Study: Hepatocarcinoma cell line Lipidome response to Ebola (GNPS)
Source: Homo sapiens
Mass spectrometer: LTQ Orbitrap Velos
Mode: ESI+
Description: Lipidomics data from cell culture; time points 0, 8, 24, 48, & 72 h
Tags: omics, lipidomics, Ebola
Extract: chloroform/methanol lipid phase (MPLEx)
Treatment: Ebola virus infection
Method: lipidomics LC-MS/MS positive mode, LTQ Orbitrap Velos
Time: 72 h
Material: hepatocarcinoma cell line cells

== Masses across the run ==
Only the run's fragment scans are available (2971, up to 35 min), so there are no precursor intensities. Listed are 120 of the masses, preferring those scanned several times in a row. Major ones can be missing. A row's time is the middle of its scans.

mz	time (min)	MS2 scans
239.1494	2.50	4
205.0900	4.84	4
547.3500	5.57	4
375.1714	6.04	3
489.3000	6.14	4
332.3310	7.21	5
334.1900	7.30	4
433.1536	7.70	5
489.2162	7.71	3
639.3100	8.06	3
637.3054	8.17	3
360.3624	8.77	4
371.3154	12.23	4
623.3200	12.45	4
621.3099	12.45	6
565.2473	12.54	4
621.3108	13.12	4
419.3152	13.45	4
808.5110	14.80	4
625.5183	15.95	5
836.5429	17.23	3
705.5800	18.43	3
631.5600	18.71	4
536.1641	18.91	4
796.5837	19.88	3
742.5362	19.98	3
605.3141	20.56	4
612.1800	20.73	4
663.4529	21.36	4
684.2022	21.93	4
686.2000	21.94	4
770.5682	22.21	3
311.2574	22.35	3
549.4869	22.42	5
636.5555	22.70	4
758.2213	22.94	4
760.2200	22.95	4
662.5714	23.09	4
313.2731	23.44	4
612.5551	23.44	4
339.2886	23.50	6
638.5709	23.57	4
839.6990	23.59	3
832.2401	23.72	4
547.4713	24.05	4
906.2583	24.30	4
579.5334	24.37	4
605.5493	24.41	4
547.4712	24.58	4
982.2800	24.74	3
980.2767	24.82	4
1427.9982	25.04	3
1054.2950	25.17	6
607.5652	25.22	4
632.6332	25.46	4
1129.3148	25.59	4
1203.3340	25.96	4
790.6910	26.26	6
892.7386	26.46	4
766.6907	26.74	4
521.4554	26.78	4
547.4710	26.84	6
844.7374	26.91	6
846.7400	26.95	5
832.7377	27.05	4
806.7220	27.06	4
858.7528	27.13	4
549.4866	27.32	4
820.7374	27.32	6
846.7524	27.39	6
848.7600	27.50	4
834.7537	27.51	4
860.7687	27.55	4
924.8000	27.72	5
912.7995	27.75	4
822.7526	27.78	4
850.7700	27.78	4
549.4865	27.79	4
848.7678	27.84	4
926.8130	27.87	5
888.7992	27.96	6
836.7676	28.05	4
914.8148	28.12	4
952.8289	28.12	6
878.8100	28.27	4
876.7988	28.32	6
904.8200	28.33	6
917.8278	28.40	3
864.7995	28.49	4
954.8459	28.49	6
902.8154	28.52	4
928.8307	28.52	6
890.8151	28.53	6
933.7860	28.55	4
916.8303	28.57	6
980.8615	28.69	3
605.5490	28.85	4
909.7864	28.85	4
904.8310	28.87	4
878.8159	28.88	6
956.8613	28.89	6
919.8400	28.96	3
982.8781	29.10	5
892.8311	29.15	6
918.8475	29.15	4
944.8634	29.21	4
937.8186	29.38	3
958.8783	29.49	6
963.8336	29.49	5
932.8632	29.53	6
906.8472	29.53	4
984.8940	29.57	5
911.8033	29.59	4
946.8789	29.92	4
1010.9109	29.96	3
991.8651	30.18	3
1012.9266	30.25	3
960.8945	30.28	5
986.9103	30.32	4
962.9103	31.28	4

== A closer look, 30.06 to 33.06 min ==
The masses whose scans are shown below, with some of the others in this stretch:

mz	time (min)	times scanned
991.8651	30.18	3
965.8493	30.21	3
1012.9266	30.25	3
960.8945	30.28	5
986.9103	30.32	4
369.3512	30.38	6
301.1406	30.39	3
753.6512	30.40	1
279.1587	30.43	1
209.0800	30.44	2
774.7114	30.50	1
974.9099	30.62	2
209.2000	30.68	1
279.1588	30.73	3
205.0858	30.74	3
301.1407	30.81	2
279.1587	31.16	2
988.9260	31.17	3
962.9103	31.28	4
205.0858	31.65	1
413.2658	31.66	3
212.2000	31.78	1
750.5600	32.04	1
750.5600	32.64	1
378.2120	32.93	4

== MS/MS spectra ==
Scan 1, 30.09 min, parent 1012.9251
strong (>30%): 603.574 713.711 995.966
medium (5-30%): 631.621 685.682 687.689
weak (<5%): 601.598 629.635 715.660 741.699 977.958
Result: Tentative composition C65H122NO6+.

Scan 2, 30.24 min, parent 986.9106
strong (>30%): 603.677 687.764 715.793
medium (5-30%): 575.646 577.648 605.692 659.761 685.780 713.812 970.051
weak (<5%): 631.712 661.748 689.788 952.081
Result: Tentative composition C63H120NO6+.
Peak formulas, by exact mass: 631.712 C45H91+

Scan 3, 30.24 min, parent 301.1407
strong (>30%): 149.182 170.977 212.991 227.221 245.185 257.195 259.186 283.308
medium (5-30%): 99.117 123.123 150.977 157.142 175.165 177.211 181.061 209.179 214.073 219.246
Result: Composition C16H22NaO4+; not identified further. This ion alone may not settle the call. Much of the strong signal is not assigned to this ion.

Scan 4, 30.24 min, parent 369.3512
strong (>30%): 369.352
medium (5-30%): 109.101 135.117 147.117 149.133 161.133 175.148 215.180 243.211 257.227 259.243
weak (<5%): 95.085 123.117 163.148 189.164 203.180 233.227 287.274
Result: Composition C27H45+; not identified further.
Peak formulas, by exact mass: 369.352 C27H45+ precursor | 287.274 C21H35+ (C6H10 lost) | 259.243 C19H31+ (C8H14 lost) | 257.227 C19H29+ (C8H16 lost) | 243.211 C18H27+ (C9H18 lost) | 233.227 C17H29+ (C10H16 lost) | 215.180 C16H23+ (C11H22 lost) | 203.180 C15H23+ (C12H22 lost) | 189.164 C14H21+ (C13H24 lost) | 175.148 C13H19+ (C14H26 lost) | 163.148 C12H19+ | 161.133 C12H17+ | 149.133 C11H17+ | 147.117 C11H15+ | 135.117 C10H15+ | 123.117 C9H15+ | 109.101 C8H13+ | 95.085 C7H11+

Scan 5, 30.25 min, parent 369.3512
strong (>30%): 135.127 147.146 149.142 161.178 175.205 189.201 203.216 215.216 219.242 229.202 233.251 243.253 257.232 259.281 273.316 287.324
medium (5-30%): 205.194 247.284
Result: Composition C27H45+; not identified further. A better scan would help confirm this. Much of the strong signal is not assigned to this ion.

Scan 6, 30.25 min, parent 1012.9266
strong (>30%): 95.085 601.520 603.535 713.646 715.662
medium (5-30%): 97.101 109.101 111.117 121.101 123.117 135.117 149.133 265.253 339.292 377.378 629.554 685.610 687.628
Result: triacylglycerol; TG 62:4; C65H118O6; [M+NH4]+.
Peak formulas, by exact mass: 715.662 C47H87O4+ | 713.646 C47H85O4+ | 687.628 C45H83O4+ | 603.535 C39H71O4+ | 601.520 C39H69O4+ | 377.378 C26H49O+ | 265.253 C18H33O+ | 149.133 C11H17+ | 135.117 C10H15+ | 123.117 C9H15+ | 121.101 C9H13+ | 111.117 C8H15+ | 109.101 C8H13+ | 97.101 C7H13+ | 95.085 C7H11+

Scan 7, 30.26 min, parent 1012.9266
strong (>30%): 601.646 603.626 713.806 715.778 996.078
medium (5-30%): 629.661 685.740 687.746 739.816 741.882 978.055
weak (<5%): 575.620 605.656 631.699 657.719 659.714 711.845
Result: Tentative composition C65H122NO6+.

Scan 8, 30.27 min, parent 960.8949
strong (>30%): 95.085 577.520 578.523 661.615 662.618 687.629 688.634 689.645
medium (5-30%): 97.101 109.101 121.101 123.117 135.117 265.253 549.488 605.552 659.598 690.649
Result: [M+NH4]+ of TG 58:2, C61H114O6 (rule-based lipid annotation).
Peak formulas, by exact mass: 689.645 C45H85O4+ | 687.629 C45H83O4+ | 661.615 C43H81O4+ | 659.598 C43H79O4+ | 605.552 C39H73O4+ | 577.520 C37H69O4+ | 549.488 C35H65O4+ | 265.253 C18H33O+ | 135.117 C10H15+ | 123.117 C9H15+ | 121.101 C9H13+ | 109.101 C8H13+ | 97.101 C7H13+ | 95.085 C7H11+

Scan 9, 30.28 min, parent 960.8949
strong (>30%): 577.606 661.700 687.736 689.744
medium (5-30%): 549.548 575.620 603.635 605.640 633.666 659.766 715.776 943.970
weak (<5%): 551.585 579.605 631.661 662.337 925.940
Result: Tentative composition C61H118NO6+.

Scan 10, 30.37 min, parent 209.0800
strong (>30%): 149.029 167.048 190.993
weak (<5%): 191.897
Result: Tentative composition C11H13O4+. A better scan would help confirm this. Much of the strong signal is not assigned to this ion.

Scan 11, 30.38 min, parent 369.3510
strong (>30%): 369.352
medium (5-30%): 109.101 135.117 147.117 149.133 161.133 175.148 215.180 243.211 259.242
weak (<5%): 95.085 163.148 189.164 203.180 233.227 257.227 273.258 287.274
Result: Composition C27H45+; not identified further.
Peak formulas, by exact mass: 369.352 C27H45+ precursor | 287.274 C21H35+ (C6H10 lost) | 273.258 C20H33+ (C7H12 lost) | 259.242 C19H31+ (C8H14 lost) | 257.227 C19H29+ (C8H16 lost) | 243.211 C18H27+ (C9H18 lost) | 233.227 C17H29+ (C10H16 lost) | 215.180 C16H23+ (C11H22 lost) | 203.180 C15H23+ (C12H22 lost) | 189.164 C14H21+ (C13H24 lost) | 175.148 C13H19+ (C14H26 lost) | 163.148 C12H19+ | 161.133 C12H17+ | 149.133 C11H17+ | 147.117 C11H15+ | 135.117 C10H15+ | 109.101 C8H13+ | 95.085 C7H11+

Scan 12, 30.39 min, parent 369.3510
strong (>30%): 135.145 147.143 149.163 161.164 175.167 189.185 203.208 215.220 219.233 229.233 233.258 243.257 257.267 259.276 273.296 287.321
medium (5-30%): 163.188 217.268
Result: Composition C27H45+; not identified further. A better scan would help confirm this. Much of the strong signal is not assigned to this ion.

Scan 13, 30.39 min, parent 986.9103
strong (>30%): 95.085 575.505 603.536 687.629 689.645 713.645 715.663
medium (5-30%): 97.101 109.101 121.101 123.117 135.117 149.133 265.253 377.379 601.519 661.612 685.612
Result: Lipid: TG 60:3 (C63H116O6, [M+NH4]+). Sum composition; the individual chains are not resolved.
Peak formulas, by exact mass: 715.663 C47H87O4+ | 713.645 C47H85O4+ | 689.645 C45H85O4+ | 687.629 C45H83O4+ | 685.612 C45H81O4+ | 661.612 C43H81O4+ | 603.536 C39H71O4+ | 601.519 C39H69O4+ | 575.505 C37H67O4+ | 377.379 C26H49O+ | 265.253 C18H33O+ | 149.133 C11H17+ | 135.117 C10H15+ | 123.117 C9H15+ | 121.101 C9H13+ | 109.101 C8H13+ | 97.101 C7H13+ | 95.085 C7H11+

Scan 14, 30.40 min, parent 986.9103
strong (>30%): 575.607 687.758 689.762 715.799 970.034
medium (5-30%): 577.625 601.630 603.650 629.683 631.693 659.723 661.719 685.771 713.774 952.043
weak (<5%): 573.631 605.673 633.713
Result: Tentative composition C63H120NO6+. A better scan would help confirm this.

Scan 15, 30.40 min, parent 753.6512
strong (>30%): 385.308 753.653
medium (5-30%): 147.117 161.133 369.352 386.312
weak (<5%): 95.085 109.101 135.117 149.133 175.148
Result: A weak lead: CE 24:3, C51H86O2, [M+Na]+.
Peak formulas, by exact mass: 753.653 C51H86NaO2+ precursor | 385.308 C24H42NaO2+ | 369.352 C27H45+ | 161.133 C12H17+ | 147.117 C11H15+

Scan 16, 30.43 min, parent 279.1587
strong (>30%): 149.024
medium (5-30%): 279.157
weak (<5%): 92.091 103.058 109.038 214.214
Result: Likely formula C16H22O4 ([M+H]+, ion C16H23O4+). Class: Benzene and substituted derivatives.
Peak formulas, by exact mass: 279.157 C16H23O4+ precursor | 149.024 C8H5O3+ (C8H18O lost)
Ranked candidates for C16H22O4 [M+H]+: Dibutyl phthalate, CCCCOC(=O)c1ccccc1C(=O)OCCCC (0.27) | Diisobutyl phthalate, CC(C)COC(=O)c1ccccc1C(=O)OCC(C)C (0.08) | Octyl hydrogen phthalate, CCCCCCCCOC(=O)c1ccccc1C(=O)O (0.07) | none of these (0.58)

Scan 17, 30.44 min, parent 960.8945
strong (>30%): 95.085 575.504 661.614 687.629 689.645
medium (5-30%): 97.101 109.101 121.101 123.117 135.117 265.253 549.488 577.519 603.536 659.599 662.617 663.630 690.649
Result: triacylglycerol; TG 58:2; C61H114O6; [M+NH4]+.
Peak formulas, by exact mass: 689.645 C45H85O4+ | 687.629 C45H83O4+ | 663.630 C43H83O4+ | 661.614 C43H81O4+ | 659.599 C43H79O4+ | 603.536 C39H71O4+ | 577.519 C37H69O4+ | 575.504 C37H67O4+ | 549.488 C35H65O4+ | 265.253 C18H33O+ | 135.117 C10H15+ | 123.117 C9H15+ | 121.101 C9H13+ | 109.101 C8H13+ | 97.101 C7H13+ | 95.085 C7H11+

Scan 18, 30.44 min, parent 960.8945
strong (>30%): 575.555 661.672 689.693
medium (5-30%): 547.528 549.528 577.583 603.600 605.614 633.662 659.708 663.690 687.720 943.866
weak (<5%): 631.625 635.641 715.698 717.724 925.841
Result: Tentative composition C61H118NO6+.

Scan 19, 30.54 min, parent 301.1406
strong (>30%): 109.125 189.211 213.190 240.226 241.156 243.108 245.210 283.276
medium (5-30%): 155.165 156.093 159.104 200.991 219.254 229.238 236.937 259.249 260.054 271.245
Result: Tentative composition C16H22NaO4+. Much of the strong signal is not assigned to this ion.

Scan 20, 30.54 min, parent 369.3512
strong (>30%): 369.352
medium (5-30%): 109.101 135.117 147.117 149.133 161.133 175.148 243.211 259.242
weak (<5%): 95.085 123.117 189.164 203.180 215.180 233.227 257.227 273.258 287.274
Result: Composition C27H45+; not identified further.
Peak formulas, by exact mass: 369.352 C27H45+ precursor | 287.274 C21H35+ (C6H10 lost) | 273.258 C20H33+ (C7H12 lost) | 259.242 C19H31+ (C8H14 lost) | 257.227 C19H29+ (C8H16 lost) | 243.211 C18H27+ (C9H18 lost) | 233.227 C17H29+ (C10H16 lost) | 215.180 C16H23+ (C11H22 lost) | 203.180 C15H23+ (C12H22 lost) | 189.164 C14H21+ (C13H24 lost) | 175.148 C13H19+ (C14H26 lost) | 161.133 C12H17+ | 149.133 C11H17+ | 147.117 C11H15+ | 135.117 C10H15+ | 123.117 C9H15+ | 109.101 C8H13+ | 95.085 C7H11+

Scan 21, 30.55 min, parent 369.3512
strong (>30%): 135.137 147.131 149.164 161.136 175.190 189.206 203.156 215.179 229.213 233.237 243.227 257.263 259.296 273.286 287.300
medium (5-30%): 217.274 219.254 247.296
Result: Composition C27H45+; not identified further. A better scan would help confirm this. Much of the strong signal is not assigned to this ion.

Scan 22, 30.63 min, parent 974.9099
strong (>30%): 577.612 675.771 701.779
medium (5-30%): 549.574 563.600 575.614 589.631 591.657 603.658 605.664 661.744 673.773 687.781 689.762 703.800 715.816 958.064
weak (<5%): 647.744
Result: Tentative composition C62H120NO6+.

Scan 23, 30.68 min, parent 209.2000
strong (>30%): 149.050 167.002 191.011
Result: Reads as siloxane background ion. A better scan would help confirm this.

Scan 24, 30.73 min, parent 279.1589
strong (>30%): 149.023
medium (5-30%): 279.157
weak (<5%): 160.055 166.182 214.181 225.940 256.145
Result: Likely formula C16H22O4 ([M+H]+, ion C16H23O4+).
Peak formulas, by exact mass: 279.157 C16H23O4+ precursor | 149.023 C8H5O3+ (C8H18O lost)
Ranked candidates for C16H22O4 [M+H]+: Dibutyl phthalate, CCCCOC(=O)c1ccccc1C(=O)OCCCC (0.29) | Diisobutyl phthalate, CC(C)COC(=O)c1ccccc1C(=O)OCC(C)C (0.08) | Octyl hydrogen phthalate, CCCCCCCCOC(=O)c1ccccc1C(=O)O (0.07) | none of these (0.56)

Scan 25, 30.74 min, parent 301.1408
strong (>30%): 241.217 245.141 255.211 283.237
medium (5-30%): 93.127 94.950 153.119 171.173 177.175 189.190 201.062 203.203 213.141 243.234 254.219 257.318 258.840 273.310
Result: Tentative composition C16H22NaO4+. A better scan would help confirm this. Much of the strong signal is not assigned to this ion.

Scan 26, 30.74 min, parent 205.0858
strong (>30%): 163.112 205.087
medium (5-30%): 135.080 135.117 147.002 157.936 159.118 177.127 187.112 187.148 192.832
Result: Tentative composition C12H13O3+. A better scan would help confirm this.

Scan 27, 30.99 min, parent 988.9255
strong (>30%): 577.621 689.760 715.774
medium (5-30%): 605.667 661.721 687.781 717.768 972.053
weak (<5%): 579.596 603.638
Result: Tentative composition C63H122NO6+.

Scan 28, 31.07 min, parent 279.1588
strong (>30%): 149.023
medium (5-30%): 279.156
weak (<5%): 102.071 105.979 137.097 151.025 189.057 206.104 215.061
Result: Likely formula C16H22O4 ([M+H]+, ion C16H23O4+).
Peak formulas, by exact mass: 149.023 C8H5O3+ (C8H18O lost)
Ranked candidates for C16H22O4 [M+H]+: Dibutyl phthalate, CCCCOC(=O)c1ccccc1C(=O)OCCCC (0.46) | Diisobutyl phthalate, CC(C)COC(=O)c1ccccc1C(=O)OCC(C)C (0.08) | MEHP, CCCCC(CC)COC(=O)c1ccccc1C(=O)O (0.05) | Octyl hydrogen phthalate, CCCCCCCCOC(=O)c1ccccc1C(=O)O (0.05) | none of these (0.36)

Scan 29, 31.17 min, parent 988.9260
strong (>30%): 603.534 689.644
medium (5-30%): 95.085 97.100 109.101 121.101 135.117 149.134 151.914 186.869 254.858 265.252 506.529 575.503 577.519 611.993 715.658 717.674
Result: Lipid: TG 60:2 (C63H118O6, [M+NH4]+).
Peak formulas, by exact mass: 717.674 C47H89O4+ | 715.658 C47H87O4+ | 689.644 C45H85O4+ | 603.534 C39H71O4+ | 577.519 C37H69O4+ | 575.503 C37H67O4+ | 506.529 C34H68NO+ | 265.252 C18H33O+ | 135.117 C10H15+ | 121.101 C9H13+ | 109.101 C8H13+ | 97.100 C7H13+ | 95.085 C7H11+

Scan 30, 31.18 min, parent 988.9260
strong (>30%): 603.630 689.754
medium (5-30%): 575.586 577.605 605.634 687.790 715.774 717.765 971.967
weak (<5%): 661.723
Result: Composition C63H122NO6+; not identified further. Class: Glycerolipids.
Peak formulas, by exact mass: 689.754 C48H97O+

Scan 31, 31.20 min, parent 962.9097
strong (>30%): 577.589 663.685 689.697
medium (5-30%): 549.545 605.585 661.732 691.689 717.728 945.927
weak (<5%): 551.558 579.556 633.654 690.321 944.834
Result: Tentative composition C61H120NO6+.

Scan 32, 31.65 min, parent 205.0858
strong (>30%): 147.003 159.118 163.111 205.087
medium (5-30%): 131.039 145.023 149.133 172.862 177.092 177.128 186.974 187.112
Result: Tentative composition C12H13O3+. A better scan would help confirm this.

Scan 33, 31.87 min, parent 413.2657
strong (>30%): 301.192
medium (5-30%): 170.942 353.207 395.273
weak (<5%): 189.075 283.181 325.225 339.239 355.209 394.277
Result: Likely formula C24H38O4 ([M+Na]+, ion C24H38NaO4+). A better scan would help confirm this.
Ranked candidates for C24H38O4 [M+Na]+: Diisooctyl phthalate, CC(C)CCCCCOC(=O)c1ccccc1C(=O)OCCCCCC(C)C (0.07) | Dioctyl Phthalate, CCCCCCCCOC(=O)c1ccccc1C(=O)OCCCCCCCC (0.07) | none of these (0.86)

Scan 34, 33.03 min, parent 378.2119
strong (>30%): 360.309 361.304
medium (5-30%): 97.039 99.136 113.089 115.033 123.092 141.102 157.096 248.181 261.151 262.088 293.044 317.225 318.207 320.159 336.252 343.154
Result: Low-mass fragments fit 141.102 C7H13N2O+, 123.092 C7H11N2+. No confident formula. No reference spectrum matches.

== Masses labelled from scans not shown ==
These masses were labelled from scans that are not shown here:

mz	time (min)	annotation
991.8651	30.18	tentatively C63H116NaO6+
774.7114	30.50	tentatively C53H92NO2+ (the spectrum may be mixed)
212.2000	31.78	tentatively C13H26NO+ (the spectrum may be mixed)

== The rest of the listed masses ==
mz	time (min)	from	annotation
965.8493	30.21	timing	probably [M+Na]+ of the molecule that gives 960.8945 (TG 58:2)
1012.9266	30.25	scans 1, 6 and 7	TG 62:4, C65H118O6 [M+NH4]+
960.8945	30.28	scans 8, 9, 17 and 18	TG 58:2, C61H114O6 [M+NH4]+
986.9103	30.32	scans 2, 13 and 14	TG 60:3, C63H116O6 [M+NH4]+
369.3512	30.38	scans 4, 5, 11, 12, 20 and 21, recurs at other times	C27H45+ (perhaps background, or a peak's tail)
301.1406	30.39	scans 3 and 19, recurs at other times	probably C16H22NaO4+ (the spectrum may be mixed) (perhaps background, or a peak's tail)
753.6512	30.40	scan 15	tentatively CE 24:3, C51H86O2 [M+Na]+
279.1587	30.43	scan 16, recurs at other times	probably C16H22O4 [M+H]+ (perhaps background, or a peak's tail)
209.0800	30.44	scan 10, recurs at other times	tentatively C11H13O4+ (the spectrum may be mixed) (perhaps background, or a peak's tail)
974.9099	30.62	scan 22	tentatively C62H120NO6+
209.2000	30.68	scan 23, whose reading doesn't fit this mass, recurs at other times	no label (perhaps background, or a peak's tail)
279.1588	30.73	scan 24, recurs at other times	probably C16H22O4 [M+H]+ (perhaps background, or a peak's tail)
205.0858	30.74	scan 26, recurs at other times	tentatively C12H13O3+ (perhaps background, or a peak's tail)
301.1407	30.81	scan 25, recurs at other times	tentatively C16H22NaO4+ (the spectrum may be mixed) (perhaps background, or a peak's tail)
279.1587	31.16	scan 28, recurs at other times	probably C16H22O4 [M+H]+ (perhaps background, or a peak's tail)
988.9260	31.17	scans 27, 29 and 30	TG 60:2, C63H118O6 [M+NH4]+
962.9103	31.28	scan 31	tentatively C61H120NO6+
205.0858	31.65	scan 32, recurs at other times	tentatively C12H13O3+ (perhaps background, or a peak's tail)
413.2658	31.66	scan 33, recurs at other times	probably C24H38O4 [M+Na]+ (perhaps background, or a peak's tail)
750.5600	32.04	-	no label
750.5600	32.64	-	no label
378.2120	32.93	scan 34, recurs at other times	no label (perhaps background, or a peak's tail)

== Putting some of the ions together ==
- At 30.28 min, 2 masses probably come from one molecule, TG 58:2 (C61H114O6): 960.8945 [M+NH4]+ and 965.8493 [M+Na]+.